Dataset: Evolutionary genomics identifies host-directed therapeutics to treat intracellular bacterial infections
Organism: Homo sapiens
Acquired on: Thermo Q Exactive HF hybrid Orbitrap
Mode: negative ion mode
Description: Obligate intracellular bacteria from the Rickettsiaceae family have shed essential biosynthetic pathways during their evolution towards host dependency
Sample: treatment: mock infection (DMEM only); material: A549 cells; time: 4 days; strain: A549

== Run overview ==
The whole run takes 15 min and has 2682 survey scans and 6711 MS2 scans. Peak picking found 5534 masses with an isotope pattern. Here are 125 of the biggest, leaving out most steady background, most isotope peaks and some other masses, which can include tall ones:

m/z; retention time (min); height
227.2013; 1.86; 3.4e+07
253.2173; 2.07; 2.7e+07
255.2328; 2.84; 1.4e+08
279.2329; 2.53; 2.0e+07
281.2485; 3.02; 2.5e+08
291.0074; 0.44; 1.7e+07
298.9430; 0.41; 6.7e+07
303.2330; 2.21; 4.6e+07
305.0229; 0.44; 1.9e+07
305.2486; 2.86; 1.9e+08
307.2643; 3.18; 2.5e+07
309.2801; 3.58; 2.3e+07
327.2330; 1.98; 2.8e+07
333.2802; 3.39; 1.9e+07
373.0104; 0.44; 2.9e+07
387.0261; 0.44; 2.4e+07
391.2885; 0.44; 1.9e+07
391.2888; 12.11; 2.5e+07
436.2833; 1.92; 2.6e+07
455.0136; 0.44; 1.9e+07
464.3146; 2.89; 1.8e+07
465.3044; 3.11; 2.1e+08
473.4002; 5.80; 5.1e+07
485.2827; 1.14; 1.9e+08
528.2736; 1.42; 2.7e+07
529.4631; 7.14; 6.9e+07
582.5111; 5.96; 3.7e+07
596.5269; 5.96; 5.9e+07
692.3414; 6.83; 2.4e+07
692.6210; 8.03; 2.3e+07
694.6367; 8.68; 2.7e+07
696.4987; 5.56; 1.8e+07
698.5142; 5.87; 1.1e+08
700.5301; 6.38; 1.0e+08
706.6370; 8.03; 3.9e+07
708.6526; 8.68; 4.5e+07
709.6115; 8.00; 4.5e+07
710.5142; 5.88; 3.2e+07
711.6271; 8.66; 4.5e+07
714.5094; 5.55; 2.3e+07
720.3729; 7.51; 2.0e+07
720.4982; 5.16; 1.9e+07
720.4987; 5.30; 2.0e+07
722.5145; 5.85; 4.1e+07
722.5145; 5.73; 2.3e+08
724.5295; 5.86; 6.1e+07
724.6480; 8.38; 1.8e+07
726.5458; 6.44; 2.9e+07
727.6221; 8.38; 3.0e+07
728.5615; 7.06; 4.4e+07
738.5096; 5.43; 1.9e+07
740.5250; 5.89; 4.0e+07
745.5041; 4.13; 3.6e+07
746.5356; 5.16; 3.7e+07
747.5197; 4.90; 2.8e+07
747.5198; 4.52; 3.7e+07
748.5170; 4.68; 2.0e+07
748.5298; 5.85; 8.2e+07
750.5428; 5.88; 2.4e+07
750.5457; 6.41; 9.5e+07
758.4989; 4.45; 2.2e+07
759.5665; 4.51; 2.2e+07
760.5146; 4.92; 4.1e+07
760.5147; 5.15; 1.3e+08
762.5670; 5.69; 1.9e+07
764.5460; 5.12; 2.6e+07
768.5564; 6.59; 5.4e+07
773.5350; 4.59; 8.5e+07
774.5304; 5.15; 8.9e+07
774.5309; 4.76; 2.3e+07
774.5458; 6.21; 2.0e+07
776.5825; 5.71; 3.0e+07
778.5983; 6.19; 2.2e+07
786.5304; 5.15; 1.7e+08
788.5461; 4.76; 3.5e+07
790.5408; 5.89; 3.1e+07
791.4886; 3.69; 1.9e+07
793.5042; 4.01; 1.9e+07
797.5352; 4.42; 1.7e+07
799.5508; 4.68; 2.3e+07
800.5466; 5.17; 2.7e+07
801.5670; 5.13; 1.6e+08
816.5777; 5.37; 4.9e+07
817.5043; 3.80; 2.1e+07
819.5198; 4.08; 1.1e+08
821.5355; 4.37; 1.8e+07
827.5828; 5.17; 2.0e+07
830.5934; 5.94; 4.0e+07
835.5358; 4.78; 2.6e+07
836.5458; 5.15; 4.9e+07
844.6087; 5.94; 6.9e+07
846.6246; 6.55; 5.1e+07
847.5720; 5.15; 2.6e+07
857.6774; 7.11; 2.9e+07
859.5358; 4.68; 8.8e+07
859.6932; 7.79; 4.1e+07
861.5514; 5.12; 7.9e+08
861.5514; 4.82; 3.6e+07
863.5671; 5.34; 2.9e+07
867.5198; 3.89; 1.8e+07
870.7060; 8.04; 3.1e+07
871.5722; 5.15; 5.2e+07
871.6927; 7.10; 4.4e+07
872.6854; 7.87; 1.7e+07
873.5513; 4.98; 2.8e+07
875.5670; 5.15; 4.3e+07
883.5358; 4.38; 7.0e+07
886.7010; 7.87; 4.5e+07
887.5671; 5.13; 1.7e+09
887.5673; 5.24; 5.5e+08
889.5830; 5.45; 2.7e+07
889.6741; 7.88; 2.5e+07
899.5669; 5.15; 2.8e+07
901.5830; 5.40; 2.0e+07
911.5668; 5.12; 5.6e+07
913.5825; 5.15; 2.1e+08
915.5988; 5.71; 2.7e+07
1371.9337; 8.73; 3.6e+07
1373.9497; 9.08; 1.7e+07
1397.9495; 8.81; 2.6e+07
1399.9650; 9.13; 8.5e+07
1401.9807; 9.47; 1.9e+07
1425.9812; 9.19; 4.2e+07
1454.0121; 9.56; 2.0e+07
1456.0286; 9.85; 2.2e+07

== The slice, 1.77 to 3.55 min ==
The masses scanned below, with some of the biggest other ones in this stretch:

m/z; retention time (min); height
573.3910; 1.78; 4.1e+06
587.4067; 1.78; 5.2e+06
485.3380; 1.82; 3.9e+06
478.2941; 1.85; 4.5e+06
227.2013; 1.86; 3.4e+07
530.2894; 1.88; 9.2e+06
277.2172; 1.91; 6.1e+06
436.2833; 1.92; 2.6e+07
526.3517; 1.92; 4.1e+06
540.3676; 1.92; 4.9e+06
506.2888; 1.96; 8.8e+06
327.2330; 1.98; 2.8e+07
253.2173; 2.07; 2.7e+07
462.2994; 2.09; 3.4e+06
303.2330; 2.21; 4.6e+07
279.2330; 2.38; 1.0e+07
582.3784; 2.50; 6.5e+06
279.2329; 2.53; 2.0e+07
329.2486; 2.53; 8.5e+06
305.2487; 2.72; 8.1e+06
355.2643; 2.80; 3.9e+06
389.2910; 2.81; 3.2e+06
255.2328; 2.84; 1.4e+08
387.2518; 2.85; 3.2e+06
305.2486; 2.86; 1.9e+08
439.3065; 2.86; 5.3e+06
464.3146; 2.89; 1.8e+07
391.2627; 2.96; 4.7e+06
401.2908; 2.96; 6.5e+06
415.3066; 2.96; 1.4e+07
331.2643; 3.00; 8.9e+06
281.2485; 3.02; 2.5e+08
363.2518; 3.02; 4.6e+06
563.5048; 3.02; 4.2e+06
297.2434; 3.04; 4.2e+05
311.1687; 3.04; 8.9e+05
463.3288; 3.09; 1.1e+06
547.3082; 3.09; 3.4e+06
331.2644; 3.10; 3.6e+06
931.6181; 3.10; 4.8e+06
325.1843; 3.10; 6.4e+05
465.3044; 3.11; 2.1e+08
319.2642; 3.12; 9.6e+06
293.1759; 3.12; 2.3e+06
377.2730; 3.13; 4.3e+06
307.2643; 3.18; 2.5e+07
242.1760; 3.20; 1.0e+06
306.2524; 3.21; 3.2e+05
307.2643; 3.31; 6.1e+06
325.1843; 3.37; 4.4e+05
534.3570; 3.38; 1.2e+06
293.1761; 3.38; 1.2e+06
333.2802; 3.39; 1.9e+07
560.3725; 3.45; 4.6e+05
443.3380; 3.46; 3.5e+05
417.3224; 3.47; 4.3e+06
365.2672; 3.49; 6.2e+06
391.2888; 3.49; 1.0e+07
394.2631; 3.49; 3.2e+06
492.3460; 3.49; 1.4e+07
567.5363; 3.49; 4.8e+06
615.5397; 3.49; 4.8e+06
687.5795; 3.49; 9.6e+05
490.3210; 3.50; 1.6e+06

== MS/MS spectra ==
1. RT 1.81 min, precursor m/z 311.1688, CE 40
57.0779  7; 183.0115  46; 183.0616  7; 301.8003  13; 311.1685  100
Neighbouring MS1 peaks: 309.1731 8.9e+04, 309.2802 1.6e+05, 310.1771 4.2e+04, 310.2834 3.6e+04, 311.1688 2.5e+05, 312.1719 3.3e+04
Tentative composition C17H27O3S-. This scan alone may not settle the call. (p = 0.70).
Possible structures for C17H28O3S [M-H]- (probability):
11% C11-LAS, CCCCCCC(CCCC)c1ccc(S(=O)(=O)O)cc1
4% 4-undecan-3-ylbenzenesulfonic acid, CCCCCCCCC(CC)c1ccc(S(=O)(=O)O)cc1
3% 4-undecylbenzenesulfonic acid, CCCCCCCCCCCc1ccc(S(=O)(=O)O)cc1
82% other
Assigned peaks:
311.1685 = C17H27O3S- precursor
183.0115 = C8H7O3S-

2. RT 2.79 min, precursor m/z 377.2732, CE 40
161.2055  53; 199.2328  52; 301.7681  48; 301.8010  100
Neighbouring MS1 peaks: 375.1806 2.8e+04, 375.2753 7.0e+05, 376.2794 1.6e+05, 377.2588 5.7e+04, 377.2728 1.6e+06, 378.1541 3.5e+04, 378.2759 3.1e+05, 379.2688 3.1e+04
Tentative composition C20H41O4S-. This ion alone may not settle the call. Some main peaks are unassigned, so the spectrum may be mixed.

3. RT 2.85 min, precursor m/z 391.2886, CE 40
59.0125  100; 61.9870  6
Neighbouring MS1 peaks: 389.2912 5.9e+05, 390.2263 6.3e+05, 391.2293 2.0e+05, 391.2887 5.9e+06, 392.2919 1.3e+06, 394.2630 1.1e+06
Tentative composition C21H41O6-. The selected precursor is its M+2 isotope peak.

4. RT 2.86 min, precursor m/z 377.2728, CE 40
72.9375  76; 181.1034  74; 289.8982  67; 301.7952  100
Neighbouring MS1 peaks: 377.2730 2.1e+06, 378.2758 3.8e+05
Tentative composition C20H41O4S-. This ion alone may not settle the call. Some main peaks are unassigned, so the spectrum may be mixed.

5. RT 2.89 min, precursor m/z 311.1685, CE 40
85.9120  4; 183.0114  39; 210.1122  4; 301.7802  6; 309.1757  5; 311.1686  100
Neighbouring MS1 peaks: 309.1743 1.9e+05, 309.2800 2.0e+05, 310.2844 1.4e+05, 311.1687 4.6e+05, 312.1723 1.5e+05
C17H27O3S-; most likely C17H28O3S as [M-H]-. No structure assigned. (p = 0.93). Likely class: Benzene and substituted derivatives. This scan alone may not settle the call.
Possible structures for C17H28O3S [M-H]- (probability):
12% 4-undecan-3-ylbenzenesulfonic acid, CCCCCCCCC(CC)c1ccc(S(=O)(=O)O)cc1
10% 4-undecan-6-ylbenzenesulfonic acid, CCCCCC(CCCCC)c1ccc(S(=O)(=O)O)cc1
6% C11-LAS, CCCCCCC(CCCC)c1ccc(S(=O)(=O)O)cc1
6% 4-undecan-2-ylbenzenesulfonic acid, CCCCCCCCCC(C)c1ccc(S(=O)(=O)O)cc1
66% other
Assigned peaks:
311.1686 = C17H27O3S- precursor
183.0114 = C8H7O3S-

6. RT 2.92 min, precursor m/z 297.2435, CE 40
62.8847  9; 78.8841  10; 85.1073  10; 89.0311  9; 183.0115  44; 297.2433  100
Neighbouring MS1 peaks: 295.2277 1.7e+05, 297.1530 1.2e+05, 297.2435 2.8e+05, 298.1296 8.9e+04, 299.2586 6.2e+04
Tentative composition C18H33O3-. This scan alone may not settle the call.

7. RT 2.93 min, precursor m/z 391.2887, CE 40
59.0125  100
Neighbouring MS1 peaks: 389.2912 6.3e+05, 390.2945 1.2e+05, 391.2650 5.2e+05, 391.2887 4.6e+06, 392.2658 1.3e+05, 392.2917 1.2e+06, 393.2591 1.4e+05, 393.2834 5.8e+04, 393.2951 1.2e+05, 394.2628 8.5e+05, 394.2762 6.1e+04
Tentative composition C21H41O6-. The selected precursor is its M+2 isotope peak.

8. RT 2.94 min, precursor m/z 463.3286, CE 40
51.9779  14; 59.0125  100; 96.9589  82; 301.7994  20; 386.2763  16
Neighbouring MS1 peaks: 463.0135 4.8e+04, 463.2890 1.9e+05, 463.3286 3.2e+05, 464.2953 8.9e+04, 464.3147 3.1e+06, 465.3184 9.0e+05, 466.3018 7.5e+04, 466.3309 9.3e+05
Tentative composition C24H47O8-. This scan alone may not settle the call.

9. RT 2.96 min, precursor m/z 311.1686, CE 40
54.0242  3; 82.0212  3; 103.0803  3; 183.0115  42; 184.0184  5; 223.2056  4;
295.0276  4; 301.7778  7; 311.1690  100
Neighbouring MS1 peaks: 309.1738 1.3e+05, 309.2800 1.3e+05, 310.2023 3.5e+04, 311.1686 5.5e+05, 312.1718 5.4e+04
C17H27O3S-; most likely C17H28O3S as [M-H]-. No structure assigned. (p = 0.93). Likely class: Benzene and substituted derivatives. This scan alone may not settle the call.
Possible structures for C17H28O3S [M-H]- (probability):
12% 4-undecan-3-ylbenzenesulfonic acid, CCCCCCCCC(CC)c1ccc(S(=O)(=O)O)cc1
10% 4-undecan-6-ylbenzenesulfonic acid, CCCCCC(CCCCC)c1ccc(S(=O)(=O)O)cc1
6% C11-LAS, CCCCCCC(CCCC)c1ccc(S(=O)(=O)O)cc1
6% 4-undecan-2-ylbenzenesulfonic acid, CCCCCCCCCC(C)c1ccc(S(=O)(=O)O)cc1
66% other
Assigned peaks:
311.1690 = C17H27O3S- precursor
223.2056 = C15H27O-
183.0115 = C8H7O3S-

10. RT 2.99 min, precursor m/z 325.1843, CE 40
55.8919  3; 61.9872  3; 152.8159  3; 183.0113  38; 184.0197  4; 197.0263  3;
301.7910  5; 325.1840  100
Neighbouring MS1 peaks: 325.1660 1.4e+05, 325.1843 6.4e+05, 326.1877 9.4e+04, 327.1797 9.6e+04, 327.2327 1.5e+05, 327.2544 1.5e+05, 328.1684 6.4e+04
Tentatively 4-dodecan-3-ylbenzenesulfonic acid, CCCCCCCCCC(CC)c1ccc(S(=O)(=O)O)cc1 or a related isomer (C18H30O3S, [M-H]-). (p = 0.50). Likely class: Benzene and substituted derivatives. This scan alone may not settle the call.
Possible structures for C18H30O3S [M-H]- (probability):
22% 4-dodecan-3-ylbenzenesulfonic acid, CCCCCCCCCC(CC)c1ccc(S(=O)(=O)O)cc1
7% Dodecylbenzenesulfonic acid, CCCCCCCCCCCCc1ccc(S(=O)(=O)O)cc1
5% 4-dodecan-4-ylbenzenesulfonic acid, CCCCCCCCC(CCC)c1ccc(S(=O)(=O)O)cc1
5% 4-dodecan-6-ylbenzenesulfonic acid, CCCCCCC(CCCCC)c1ccc(S(=O)(=O)O)cc1
5% 4-dodecan-5-ylbenzenesulfonic acid, CCCCCCCC(CCCC)c1ccc(S(=O)(=O)O)cc1
56% other
Assigned peaks:
325.1840 = C18H29O3S- precursor
184.0197 = C8H8O3S-•
183.0113 = C8H7O3S-

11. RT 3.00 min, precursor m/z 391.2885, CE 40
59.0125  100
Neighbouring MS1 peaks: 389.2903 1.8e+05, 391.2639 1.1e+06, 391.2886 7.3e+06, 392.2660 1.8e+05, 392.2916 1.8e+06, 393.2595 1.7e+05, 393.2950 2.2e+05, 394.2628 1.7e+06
Tentative composition C21H41O6-. The selected precursor is its M+2 isotope peak.

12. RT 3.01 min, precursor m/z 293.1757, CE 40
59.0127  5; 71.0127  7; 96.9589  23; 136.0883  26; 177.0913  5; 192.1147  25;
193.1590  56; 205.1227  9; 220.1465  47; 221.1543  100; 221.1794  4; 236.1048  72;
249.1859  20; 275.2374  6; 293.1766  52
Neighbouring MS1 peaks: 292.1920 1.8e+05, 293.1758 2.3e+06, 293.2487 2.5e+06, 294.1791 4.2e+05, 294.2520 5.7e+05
Tentative formulas, best first: C17H25O4- 0.47. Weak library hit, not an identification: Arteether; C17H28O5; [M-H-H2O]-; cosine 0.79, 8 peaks. The spectrum may be mixed.

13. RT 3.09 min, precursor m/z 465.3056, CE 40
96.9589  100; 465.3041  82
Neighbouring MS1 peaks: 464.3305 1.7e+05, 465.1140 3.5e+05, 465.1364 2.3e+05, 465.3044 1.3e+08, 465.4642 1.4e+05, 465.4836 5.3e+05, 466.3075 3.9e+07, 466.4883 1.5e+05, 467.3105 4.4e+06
Ion formula C27H45O4S-; adduct and structure open. This scan alone may not settle the call.

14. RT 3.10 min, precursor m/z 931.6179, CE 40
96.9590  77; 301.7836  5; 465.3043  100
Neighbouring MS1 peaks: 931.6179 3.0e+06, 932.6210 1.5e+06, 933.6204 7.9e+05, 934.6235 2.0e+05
Elutes with scan 13, and the two masses fit one molecule, C27H46O4S, as [M-H]- there and [2M-H]- here. So this ion is probably C54H91O8S2-.
Assigned peaks:
465.3043 = C27H45O4S-

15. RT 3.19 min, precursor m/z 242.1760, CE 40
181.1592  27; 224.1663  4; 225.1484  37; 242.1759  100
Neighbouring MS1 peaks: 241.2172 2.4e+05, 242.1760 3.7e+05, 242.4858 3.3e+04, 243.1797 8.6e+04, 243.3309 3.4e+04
C13H24NO3-; most likely C13H25NO3 as [M-H]-. No structure assigned. (p = 1.00). Likely class: Fatty Acyls.
Possible structures for C13H25NO3 [M-H]- (probability):
17% 13-amino-13-oxotridecanoic acid, NC(=O)CCCCCCCCCCCC(=O)O (in silico)
83% other
Assigned peaks:
242.1759 = C13H24NO3- precursor
225.1484 = C13H21O3-
224.1663 = C13H22NO2-
181.1592 = C12H21O-

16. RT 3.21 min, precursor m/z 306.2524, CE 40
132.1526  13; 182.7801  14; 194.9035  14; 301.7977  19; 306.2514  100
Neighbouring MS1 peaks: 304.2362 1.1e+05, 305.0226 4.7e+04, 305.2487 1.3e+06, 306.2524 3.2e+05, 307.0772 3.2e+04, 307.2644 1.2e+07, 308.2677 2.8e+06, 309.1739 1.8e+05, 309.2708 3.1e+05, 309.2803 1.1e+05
Tentative composition C20H33O2-. The selected precursor is its M+1 isotope peak.

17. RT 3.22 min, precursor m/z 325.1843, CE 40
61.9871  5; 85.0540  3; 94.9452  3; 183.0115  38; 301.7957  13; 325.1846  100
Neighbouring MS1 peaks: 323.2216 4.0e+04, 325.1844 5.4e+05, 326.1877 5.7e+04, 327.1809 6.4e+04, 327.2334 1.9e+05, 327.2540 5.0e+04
Ion formula C18H29O3S-; adduct and structure open. (p = 0.94). Likely class: Benzene and substituted derivatives.
Assigned peaks:
325.1846 = C18H29O3S- precursor
183.0115 = C8H7O3S-

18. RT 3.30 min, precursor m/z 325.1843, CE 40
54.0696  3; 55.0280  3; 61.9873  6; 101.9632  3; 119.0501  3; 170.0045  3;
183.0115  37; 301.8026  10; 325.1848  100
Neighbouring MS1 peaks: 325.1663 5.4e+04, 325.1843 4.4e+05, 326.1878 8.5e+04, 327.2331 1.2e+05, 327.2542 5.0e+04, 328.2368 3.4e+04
Ion formula C18H29O3S-; adduct and structure open. (p = 0.94). Likely class: Benzene and substituted derivatives.
Assigned peaks:
325.1848 = C18H29O3S- precursor
183.0115 = C8H7O3S-
119.0501 = C8H7O-

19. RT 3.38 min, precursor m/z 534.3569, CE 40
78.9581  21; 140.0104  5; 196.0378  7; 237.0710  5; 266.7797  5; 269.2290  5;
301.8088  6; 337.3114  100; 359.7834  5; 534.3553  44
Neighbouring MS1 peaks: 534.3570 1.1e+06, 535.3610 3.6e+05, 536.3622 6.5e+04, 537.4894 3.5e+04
Fragments are those of a lysophosphatidylethanolamine. Mass fits LPE 22:1, C27H54NO7P, as [M-H]-.
Assigned peaks:
534.3553 = C27H53NO7P- precursor
337.3114 = C22H41O2-
196.0378 = C5H11NO5P-
78.9581 = O3P-

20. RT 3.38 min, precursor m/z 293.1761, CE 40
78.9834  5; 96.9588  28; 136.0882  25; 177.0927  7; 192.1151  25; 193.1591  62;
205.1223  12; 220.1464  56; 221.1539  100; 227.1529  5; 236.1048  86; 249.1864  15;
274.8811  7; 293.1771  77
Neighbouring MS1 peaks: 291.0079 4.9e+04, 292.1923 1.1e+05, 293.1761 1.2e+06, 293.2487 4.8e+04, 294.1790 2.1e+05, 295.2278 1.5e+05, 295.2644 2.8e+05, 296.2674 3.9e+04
Level 4: C17H25O4-.
Assigned peaks:
293.1771 = C17H25O4- precursor
249.1864 = C16H25O2-
236.1048 = C13H16O4-•
221.1539 = C14H21O2-
220.1464 = C14H20O2-•
205.1223 = C13H17O2-
193.1591 = C13H21O-
192.1151 = C12H16O2-•
177.0927 = C11H13O2-

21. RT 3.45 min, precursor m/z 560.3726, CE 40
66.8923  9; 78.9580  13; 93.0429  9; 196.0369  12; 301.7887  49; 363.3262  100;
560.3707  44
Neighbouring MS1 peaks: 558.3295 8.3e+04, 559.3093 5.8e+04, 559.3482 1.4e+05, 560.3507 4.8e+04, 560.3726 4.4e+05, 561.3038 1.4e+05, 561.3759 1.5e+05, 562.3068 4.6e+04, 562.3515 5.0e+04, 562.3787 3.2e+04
Level 3: LPE 24:2 | C29H56NO7P | [M-H]-. Double-bond position and branching are not determined.
Assigned peaks:
560.3707 = C29H55NO7P- precursor
363.3262 = C24H43O2-
196.0369 = C5H11NO5P-
78.9580 = O3P-

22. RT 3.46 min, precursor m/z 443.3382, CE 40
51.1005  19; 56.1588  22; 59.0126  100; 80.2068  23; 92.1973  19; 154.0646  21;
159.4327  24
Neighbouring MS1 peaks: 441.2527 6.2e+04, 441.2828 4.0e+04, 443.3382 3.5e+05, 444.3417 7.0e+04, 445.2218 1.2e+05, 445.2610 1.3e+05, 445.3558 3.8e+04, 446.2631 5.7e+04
Tentative composition C25H47O6-. This ion alone may not settle the call.

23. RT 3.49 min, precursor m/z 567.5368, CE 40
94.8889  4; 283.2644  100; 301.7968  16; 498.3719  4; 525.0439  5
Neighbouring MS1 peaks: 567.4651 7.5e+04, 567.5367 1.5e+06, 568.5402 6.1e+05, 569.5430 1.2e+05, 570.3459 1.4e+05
Ion formula C36H71O4-; adduct and structure open. (p = 0.98).
Assigned peaks:
283.2644 = C18H35O2-

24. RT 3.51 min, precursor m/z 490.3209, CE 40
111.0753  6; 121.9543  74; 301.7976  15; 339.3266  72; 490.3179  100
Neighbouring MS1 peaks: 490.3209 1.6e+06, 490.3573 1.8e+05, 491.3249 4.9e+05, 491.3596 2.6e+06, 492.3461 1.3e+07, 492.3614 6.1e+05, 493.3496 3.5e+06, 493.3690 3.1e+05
Tentative composition C25H48NO6S-. (p = 0.56).
Assigned peaks:
490.3179 = C25H48NO6S- precursor
339.3266 = C22H43O2-
121.9543 = CNO4S-

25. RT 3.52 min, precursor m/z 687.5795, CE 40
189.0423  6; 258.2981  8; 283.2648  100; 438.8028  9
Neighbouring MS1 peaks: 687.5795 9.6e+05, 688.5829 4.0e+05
Tentative composition C40H79O8-. (p = 0.84).
Assigned peaks:
283.2648 = C18H35O2-

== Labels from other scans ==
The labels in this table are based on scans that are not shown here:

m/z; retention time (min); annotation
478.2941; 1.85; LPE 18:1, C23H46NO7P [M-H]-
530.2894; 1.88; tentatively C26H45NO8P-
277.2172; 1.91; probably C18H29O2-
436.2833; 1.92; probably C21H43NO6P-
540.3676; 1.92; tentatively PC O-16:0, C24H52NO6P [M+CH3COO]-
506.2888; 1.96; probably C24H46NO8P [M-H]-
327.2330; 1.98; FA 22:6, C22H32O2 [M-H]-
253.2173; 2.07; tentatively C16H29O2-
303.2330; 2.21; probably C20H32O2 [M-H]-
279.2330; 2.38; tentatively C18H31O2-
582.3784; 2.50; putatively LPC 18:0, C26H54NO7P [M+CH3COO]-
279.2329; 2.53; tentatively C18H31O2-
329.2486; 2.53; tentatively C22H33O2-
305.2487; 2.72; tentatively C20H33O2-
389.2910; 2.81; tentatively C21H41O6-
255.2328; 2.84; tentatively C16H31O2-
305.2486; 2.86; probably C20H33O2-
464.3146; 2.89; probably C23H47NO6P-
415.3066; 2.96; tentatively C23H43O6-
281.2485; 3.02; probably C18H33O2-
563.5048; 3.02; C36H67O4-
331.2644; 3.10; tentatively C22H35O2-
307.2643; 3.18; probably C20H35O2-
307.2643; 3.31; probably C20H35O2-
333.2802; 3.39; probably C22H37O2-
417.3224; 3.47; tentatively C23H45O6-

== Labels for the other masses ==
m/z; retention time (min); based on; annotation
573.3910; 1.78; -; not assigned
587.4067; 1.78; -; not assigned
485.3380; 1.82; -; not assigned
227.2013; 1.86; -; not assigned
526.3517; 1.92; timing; probably [M+HCOO]- of the molecule that gives 540.3676 (tentatively PC O-16:0)
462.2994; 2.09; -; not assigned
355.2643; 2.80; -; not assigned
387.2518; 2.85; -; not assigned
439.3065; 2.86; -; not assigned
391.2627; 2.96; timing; probably [M+Cl]- of the molecule that gives 415.3066 (tentatively C21H40O4)
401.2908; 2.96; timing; probably [M+HCOO]- of the molecule that gives 415.3066 (tentatively C21H40O4)
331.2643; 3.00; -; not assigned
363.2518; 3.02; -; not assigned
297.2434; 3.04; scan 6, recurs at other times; tentatively C18H33O3- (perhaps background, or a peak's tail)
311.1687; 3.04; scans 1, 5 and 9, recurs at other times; probably C17H28O3S [M-H]- (perhaps background, or a peak's tail)
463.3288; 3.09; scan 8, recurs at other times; tentatively C24H47O8- (perhaps background, or a peak's tail)
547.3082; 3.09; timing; probably [M-H+CH3COONa]- of the molecule that gives 465.3044 (C27H46O4S)
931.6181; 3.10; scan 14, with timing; probably [2M-H]- of the molecule that gives 465.3044 (C27H46O4S)
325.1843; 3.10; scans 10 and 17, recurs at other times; tentatively 4-dodecan-3-ylbenzenesulfonic acid or an isomer, C18H30O3S [M-H]-, usually a lab contaminant (perhaps background, or a peak's tail)
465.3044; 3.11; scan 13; probably C27H45O4S-, which with 547.3082 and 931.6181 fits [M-H]- of C27H46O4S
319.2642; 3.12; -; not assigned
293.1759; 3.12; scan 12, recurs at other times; not assigned (perhaps background, or a peak's tail)
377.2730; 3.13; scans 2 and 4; tentatively C20H41O4S- (the spectrum may be mixed)
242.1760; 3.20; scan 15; probably C13H25NO3 [M-H]-
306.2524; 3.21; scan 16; perhaps an isotope peak of C20H33O2-
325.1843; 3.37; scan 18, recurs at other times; C18H29O3S- (perhaps background, or a peak's tail)
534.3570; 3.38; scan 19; LPE 22:1, C27H54NO7P [M-H]-
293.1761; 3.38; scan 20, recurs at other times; C17H25O4- (perhaps background, or a peak's tail)
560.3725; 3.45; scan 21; LPE 24:2, C29H56NO7P [M-H]-
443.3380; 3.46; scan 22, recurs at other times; tentatively C25H47O6- (perhaps background, or a peak's tail)
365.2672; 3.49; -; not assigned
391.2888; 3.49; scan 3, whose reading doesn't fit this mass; not assigned
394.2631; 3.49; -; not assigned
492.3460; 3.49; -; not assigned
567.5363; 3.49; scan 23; C36H71O4-
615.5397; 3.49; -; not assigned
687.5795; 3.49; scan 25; tentatively C40H79O8-
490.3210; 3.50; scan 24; tentatively C25H48NO6S-

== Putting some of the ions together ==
- At 1.92 min, 2 masses probably come from one molecule, tentatively PC O-16:0 (C24H52NO6P): 540.3676 [M+CH3COO]- and 526.3517 [M+HCOO]-.
- At 2.96 min, 3 masses probably come from one molecule, C21H40O4: 415.3066 [M+CH3COO]-, 401.2908 [M+HCOO]- and 391.2627 [M+Cl]-.
- At 3.11 min, 3 masses probably come from one molecule, C27H46O4S: 465.3044 [M-H]-, 547.3082 [M-H+CH3COONa]- and 931.6181 [2M-H]-.